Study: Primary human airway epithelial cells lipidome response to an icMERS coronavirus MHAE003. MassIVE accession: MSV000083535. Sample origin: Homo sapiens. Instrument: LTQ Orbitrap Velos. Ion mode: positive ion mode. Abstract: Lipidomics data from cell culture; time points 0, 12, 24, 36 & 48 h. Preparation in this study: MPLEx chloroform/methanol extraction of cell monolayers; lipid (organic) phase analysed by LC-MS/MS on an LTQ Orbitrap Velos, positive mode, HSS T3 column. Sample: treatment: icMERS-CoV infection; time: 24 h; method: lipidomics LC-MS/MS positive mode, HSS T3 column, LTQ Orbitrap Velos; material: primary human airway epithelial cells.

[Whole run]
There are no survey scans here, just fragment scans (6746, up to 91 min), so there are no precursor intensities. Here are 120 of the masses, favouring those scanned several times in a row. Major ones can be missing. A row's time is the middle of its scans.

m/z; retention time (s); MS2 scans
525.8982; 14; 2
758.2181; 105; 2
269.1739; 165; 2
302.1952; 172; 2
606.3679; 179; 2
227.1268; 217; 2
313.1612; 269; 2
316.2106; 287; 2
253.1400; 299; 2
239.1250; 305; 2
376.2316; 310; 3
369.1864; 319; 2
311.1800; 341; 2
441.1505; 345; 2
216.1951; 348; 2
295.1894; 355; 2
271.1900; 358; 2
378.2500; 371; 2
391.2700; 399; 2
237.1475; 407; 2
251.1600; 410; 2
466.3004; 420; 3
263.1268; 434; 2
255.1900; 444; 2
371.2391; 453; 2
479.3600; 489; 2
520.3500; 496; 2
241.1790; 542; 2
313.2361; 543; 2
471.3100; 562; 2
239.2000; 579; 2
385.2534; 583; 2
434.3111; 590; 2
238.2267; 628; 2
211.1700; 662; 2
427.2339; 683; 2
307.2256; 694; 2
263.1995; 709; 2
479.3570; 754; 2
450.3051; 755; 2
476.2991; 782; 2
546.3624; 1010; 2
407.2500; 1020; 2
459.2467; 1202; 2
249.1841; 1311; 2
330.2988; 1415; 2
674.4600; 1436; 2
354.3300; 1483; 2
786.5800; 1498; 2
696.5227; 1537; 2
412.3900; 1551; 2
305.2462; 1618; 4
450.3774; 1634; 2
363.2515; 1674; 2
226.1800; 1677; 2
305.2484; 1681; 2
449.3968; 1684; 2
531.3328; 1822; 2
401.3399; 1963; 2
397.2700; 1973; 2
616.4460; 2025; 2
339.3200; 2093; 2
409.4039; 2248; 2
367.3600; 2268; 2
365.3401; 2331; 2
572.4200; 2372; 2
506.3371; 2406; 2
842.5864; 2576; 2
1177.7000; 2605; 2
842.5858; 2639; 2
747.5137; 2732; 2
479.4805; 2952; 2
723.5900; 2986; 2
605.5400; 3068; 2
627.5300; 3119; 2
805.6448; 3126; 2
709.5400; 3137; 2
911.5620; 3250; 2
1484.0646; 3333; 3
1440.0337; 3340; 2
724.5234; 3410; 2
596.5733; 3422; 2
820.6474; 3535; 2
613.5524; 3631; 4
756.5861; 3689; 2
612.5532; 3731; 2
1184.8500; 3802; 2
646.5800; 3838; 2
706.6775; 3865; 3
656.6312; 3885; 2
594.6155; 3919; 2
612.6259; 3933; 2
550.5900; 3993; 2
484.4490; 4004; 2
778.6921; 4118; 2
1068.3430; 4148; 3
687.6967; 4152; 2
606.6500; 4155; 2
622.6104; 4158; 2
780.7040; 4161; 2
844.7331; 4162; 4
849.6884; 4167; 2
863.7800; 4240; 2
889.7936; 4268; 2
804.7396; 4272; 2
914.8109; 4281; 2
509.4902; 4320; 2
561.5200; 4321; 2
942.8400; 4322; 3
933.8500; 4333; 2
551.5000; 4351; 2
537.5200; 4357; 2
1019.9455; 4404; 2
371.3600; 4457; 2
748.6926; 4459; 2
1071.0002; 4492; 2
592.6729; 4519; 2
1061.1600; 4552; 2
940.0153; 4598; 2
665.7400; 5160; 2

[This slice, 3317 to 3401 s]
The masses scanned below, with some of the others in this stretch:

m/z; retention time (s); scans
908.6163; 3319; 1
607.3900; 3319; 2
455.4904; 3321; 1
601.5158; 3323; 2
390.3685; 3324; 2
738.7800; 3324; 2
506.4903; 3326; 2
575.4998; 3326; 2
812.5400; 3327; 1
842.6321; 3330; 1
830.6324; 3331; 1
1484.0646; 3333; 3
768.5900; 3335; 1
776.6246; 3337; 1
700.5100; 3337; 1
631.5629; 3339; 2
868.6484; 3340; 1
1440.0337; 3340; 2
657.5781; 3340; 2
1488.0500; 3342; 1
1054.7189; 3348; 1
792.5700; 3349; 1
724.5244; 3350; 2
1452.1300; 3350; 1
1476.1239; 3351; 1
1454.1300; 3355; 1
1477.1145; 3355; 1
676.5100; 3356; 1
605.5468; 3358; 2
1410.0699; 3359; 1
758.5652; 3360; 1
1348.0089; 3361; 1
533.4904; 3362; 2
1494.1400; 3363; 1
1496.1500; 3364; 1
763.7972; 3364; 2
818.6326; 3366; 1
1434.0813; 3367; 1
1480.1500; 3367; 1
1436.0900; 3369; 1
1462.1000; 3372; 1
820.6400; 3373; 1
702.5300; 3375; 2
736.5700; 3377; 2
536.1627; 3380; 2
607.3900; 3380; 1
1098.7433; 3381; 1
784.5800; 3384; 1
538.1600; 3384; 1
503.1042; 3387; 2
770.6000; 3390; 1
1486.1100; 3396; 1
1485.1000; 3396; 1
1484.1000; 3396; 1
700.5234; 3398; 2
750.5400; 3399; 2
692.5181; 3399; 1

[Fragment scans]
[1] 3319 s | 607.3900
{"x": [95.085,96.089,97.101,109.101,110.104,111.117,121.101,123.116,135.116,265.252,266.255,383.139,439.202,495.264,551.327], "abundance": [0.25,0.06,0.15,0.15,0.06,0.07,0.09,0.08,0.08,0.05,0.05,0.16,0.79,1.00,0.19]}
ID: C38H56O4P+; most likely C38H55O4P as [M+H]+. No structure assigned. (p = 0.80).
Annotated peaks:
95.085: C7H11+
97.101: C7H13+
109.101: C8H13+
111.117: C8H15+
121.101: C9H13+
123.116: C9H15+
135.116: C10H15+
265.252: C18H33O+
383.139: C22H24O4P+
439.202: C26H32O4P+ (C12H24 lost)
495.264: C30H40O4P+ (C8H16 lost)
551.327: C34H48O4P+ (C4H8 lost)
Candidates for C38H55O4P [M+H]+, with the chance of each:
CC(C)(C)c1ccc(OP(=O)(Oc2ccc(C(C)(C)C)cc2C(C)(C)C)Oc2ccc(C(C)(C)C)cc2C(C)(C)C)cc1 (in silico) 0.15
(2-tert-butylphenyl) bis(2,4-ditert-butylphenyl) phosphate, CC(C)(C)c1ccc(OP(=O)(Oc2ccccc2C(C)(C)C)Oc2ccc(C(C)(C)C)cc2C(C)(C)C)c(C(C)(C)C)c1 0.06
not listed 0.79

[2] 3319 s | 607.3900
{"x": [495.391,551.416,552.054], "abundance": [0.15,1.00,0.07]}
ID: Ion formula probably C38H56O4P+. This scan alone may not settle the call. Some main peaks are unassigned, so the spectrum may be mixed.

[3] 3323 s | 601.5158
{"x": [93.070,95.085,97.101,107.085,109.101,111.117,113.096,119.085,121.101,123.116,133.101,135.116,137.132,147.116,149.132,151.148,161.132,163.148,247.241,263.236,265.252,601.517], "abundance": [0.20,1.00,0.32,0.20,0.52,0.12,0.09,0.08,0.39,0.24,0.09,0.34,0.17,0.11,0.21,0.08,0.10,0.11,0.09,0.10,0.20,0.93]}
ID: C39H69O4+; most likely C39H70O5 as [M+H-H2O]+. No structure assigned. (p = 0.83).
Annotated peaks:
93.070: C7H9+
95.085: C7H11+
97.101: C7H13+
107.085: C8H11+
109.101: C8H13+
111.117: C8H15+
113.096: C7H13O+
119.085: C9H11+
121.101: C9H13+
123.116: C9H15+
133.101: C10H13+
135.116: C10H15+
137.132: C10H17+
147.116: C11H15+
149.132: C11H17+
151.148: C11H19+
161.132: C12H17+
163.148: C12H19+
247.241: C18H31+
263.236: C18H31O+
265.252: C18H33O+
601.517: C39H69O4+ (precursor)

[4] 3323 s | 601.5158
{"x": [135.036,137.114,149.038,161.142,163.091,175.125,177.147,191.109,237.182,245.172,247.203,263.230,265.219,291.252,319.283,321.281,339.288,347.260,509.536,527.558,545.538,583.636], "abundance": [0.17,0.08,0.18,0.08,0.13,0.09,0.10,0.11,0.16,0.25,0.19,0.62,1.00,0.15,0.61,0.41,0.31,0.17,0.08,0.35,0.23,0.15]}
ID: Ion formula probably C39H69O4+.

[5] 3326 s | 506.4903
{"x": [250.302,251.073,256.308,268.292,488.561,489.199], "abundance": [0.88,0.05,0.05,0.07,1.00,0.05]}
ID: The ion is C33H64NO2+. This scan alone may not settle the call. Some main peaks are unassigned, so the spectrum may be mixed.

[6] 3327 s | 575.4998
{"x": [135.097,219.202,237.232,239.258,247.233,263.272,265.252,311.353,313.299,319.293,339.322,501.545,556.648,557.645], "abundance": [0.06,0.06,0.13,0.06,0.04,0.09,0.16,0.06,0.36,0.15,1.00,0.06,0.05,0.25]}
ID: Ion formula probably C37H67O4+. This scan alone may not settle the call. Some main peaks are unassigned, so the spectrum may be mixed.

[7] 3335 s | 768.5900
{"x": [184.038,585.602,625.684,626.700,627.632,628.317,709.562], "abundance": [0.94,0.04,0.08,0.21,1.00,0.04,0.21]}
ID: Ion formula probably C44H83NO7P+. This scan alone may not settle the call.

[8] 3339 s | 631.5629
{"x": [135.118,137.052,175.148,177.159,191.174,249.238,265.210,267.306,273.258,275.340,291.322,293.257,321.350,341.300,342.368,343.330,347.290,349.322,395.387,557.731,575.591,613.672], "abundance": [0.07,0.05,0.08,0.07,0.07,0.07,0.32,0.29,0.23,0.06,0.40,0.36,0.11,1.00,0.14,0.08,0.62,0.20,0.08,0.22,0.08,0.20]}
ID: Ion formula probably C41H75O4+. Some main peaks are unassigned, so the spectrum may be mixed.

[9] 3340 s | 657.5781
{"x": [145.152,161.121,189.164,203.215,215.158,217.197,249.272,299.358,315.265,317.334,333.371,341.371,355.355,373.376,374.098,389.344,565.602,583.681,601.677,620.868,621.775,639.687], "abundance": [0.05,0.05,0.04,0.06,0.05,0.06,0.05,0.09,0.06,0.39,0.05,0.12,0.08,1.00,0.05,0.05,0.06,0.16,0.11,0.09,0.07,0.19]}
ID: The ion is C43H77O4+. This scan alone may not settle the call. Some main peaks are unassigned, so the spectrum may be mixed.

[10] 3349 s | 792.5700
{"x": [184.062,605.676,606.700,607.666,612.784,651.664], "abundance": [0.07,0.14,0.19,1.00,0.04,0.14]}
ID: Ion formula probably C42H83NO10P+. Some main peaks are unassigned, so the spectrum may be mixed.

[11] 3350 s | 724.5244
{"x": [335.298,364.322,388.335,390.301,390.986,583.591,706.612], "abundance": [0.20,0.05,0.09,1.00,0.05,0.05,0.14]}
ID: The ion is C41H75NO7P+. (p = 0.97). Likely class: Glycerophospholipids. This scan alone may not settle the call.
Annotated peaks:
364.322: C23H42NO2+
390.301: C24H40NO3+

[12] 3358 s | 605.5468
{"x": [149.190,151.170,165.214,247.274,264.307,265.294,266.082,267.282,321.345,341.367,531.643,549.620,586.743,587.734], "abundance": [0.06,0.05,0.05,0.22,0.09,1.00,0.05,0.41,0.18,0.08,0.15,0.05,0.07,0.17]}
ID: The ion is C39H73O4+. This scan alone may not settle the call.

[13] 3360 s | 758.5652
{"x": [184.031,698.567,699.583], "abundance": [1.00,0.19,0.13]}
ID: [M+H]+ of PC 34:2, C42H80NO8P. This scan alone may not settle the call. (p = 0.90)

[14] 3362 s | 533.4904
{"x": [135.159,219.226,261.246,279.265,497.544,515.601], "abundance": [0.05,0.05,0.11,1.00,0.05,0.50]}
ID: The ion is C35H65O3+. This scan alone may not settle the call. Some main peaks are unassigned, so the spectrum may be mixed.

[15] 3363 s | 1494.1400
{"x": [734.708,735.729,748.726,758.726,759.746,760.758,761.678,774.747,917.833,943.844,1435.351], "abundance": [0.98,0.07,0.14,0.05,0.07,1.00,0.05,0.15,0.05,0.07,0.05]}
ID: Ion formula probably C80H164N2NaO16P2+. This ion alone may not settle the call. Some main peaks are unassigned, so the spectrum may be mixed.

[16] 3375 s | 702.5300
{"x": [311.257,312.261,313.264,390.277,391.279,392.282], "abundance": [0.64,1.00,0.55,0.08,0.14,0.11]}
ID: Ion formula probably C39H75NO7P+. What was isolated is the M+2 isotope of that ion. (p = 0.55)

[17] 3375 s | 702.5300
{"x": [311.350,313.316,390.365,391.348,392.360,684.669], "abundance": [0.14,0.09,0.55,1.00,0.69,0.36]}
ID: Ion formula probably C39H75NO7P+. What was isolated is the M+2 isotope of that ion.

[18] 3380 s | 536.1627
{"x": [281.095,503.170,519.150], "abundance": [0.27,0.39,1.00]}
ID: Reads as siloxane background ion. This scan alone may not settle the call. (p = 0.93)

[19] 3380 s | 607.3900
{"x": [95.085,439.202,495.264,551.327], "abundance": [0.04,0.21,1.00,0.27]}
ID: C38H56O4P+; most likely C38H55O4P as [M+H]+. No structure assigned. (p = 0.87). Likely class: Organic phosphoric acids and derivatives.
Annotated peaks:
95.085: C7H11+
439.202: C26H32O4P+ (C12H24 lost)
495.264: C30H40O4P+ (C8H16 lost)
551.327: C34H48O4P+ (C4H8 lost)
Candidates for C38H55O4P [M+H]+, with the chance of each:
CC(C)(C)c1ccc(OP(=O)(Oc2ccc(C(C)(C)C)cc2C(C)(C)C)Oc2ccc(C(C)(C)C)cc2C(C)(C)C)cc1 (in silico) 0.16
(2-tert-butylphenyl) bis(2,4-ditert-butylphenyl) phosphate, CC(C)(C)c1ccc(OP(=O)(Oc2ccccc2C(C)(C)C)Oc2ccc(C(C)(C)C)cc2C(C)(C)C)c(C(C)(C)C)c1 0.04
not listed 0.80

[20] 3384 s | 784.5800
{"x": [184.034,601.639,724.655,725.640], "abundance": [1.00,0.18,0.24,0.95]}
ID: Ion formula probably C44H83NO8P+. This scan alone may not settle the call. Some main peaks are unassigned, so the spectrum may be mixed.

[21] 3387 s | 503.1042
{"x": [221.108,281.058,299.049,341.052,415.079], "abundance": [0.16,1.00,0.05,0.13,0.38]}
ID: Reads as siloxane background ion. This scan alone may not settle the call. (p = 0.93)

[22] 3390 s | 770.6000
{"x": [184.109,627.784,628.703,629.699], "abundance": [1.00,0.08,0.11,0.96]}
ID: Tentatively the lipid PC O-36:3 (C44H85NO7P, [M]+). Some main peaks are unassigned, so the spectrum may be mixed.

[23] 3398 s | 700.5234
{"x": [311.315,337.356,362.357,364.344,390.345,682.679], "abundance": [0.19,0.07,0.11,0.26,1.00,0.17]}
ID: The ion is C39H75NO7P+. This scan alone may not settle the call.

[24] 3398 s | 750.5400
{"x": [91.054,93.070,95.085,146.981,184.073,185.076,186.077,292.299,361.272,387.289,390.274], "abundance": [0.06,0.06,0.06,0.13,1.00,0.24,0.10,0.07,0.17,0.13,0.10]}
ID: The ion is C43H77NO7P+. (p = 0.95). Likely class: Glycerophospholipids.
Annotated peaks:
91.054: C7H7+
93.070: C7H9+
95.085: C7H11+
184.073: C5H15NO4P+
292.299: C20H38N+
361.272: C23H37O3+
387.289: C25H39O3+
390.274: C20H41NO4P+

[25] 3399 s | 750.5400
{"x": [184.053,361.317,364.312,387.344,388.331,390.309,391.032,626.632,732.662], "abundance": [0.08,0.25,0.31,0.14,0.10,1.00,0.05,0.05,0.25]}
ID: The ion is C43H77NO7P+. This scan alone may not settle the call.

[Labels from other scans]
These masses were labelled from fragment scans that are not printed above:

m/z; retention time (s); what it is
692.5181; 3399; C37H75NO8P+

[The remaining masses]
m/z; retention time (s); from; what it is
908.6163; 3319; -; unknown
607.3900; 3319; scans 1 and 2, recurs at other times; probably C38H55O4P [M+H]+ (perhaps background, or a peak's tail)
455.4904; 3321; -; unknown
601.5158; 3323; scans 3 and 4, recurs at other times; probably C39H70O5 [M+H-H2O]+ (perhaps background, or a peak's tail)
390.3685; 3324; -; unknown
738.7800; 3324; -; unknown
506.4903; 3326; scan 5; probably C33H64NO2+ (the spectrum may be mixed)
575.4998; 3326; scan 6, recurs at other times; tentatively C37H67O4+ (the spectrum may be mixed) (perhaps background, or a peak's tail)
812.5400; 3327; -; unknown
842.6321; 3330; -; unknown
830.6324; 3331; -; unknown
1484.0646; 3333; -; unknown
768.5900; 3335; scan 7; tentatively C44H83NO7P+
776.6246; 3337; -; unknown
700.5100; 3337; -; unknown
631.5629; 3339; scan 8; tentatively C41H75O4+ (the spectrum may be mixed)
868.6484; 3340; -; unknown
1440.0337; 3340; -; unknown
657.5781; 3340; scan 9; probably C43H77O4+ (the spectrum may be mixed)
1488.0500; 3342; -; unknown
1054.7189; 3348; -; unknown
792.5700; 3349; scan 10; tentatively C42H83NO10P+ (the spectrum may be mixed)
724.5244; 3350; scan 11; probably C41H75NO7P+
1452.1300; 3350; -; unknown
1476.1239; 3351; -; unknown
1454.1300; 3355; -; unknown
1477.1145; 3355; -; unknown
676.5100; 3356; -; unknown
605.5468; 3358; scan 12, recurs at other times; probably C39H73O4+ (perhaps background, or a peak's tail)
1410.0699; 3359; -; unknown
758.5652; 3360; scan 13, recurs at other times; likely PC 34:2, C42H80NO8P [M+H]+ (perhaps background, or a peak's tail)
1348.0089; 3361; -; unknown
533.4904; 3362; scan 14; probably C35H65O3+ (the spectrum may be mixed)
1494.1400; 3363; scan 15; tentatively C80H164N2NaO16P2+ (the spectrum may be mixed)
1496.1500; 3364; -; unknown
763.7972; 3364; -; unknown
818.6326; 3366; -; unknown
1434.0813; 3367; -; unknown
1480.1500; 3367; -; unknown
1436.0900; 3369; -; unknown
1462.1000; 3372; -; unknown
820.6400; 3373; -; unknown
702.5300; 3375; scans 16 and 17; perhaps an isotope peak of C39H75NO7P+
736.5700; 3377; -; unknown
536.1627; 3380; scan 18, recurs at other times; probably a siloxane background ion (perhaps background, or a peak's tail)
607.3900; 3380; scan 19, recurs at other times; probably C38H55O4P [M+H]+ (perhaps background, or a peak's tail)
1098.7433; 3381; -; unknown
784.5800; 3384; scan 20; tentatively C44H83NO8P+ (the spectrum may be mixed)
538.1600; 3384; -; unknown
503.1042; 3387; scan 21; probably a siloxane background ion
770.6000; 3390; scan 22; tentatively PC O-36:3, C44H85NO7P [M]+ (the spectrum may be mixed)
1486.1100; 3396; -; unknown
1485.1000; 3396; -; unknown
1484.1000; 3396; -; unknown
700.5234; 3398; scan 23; probably C39H75NO7P+
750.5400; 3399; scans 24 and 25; C43H77NO7P+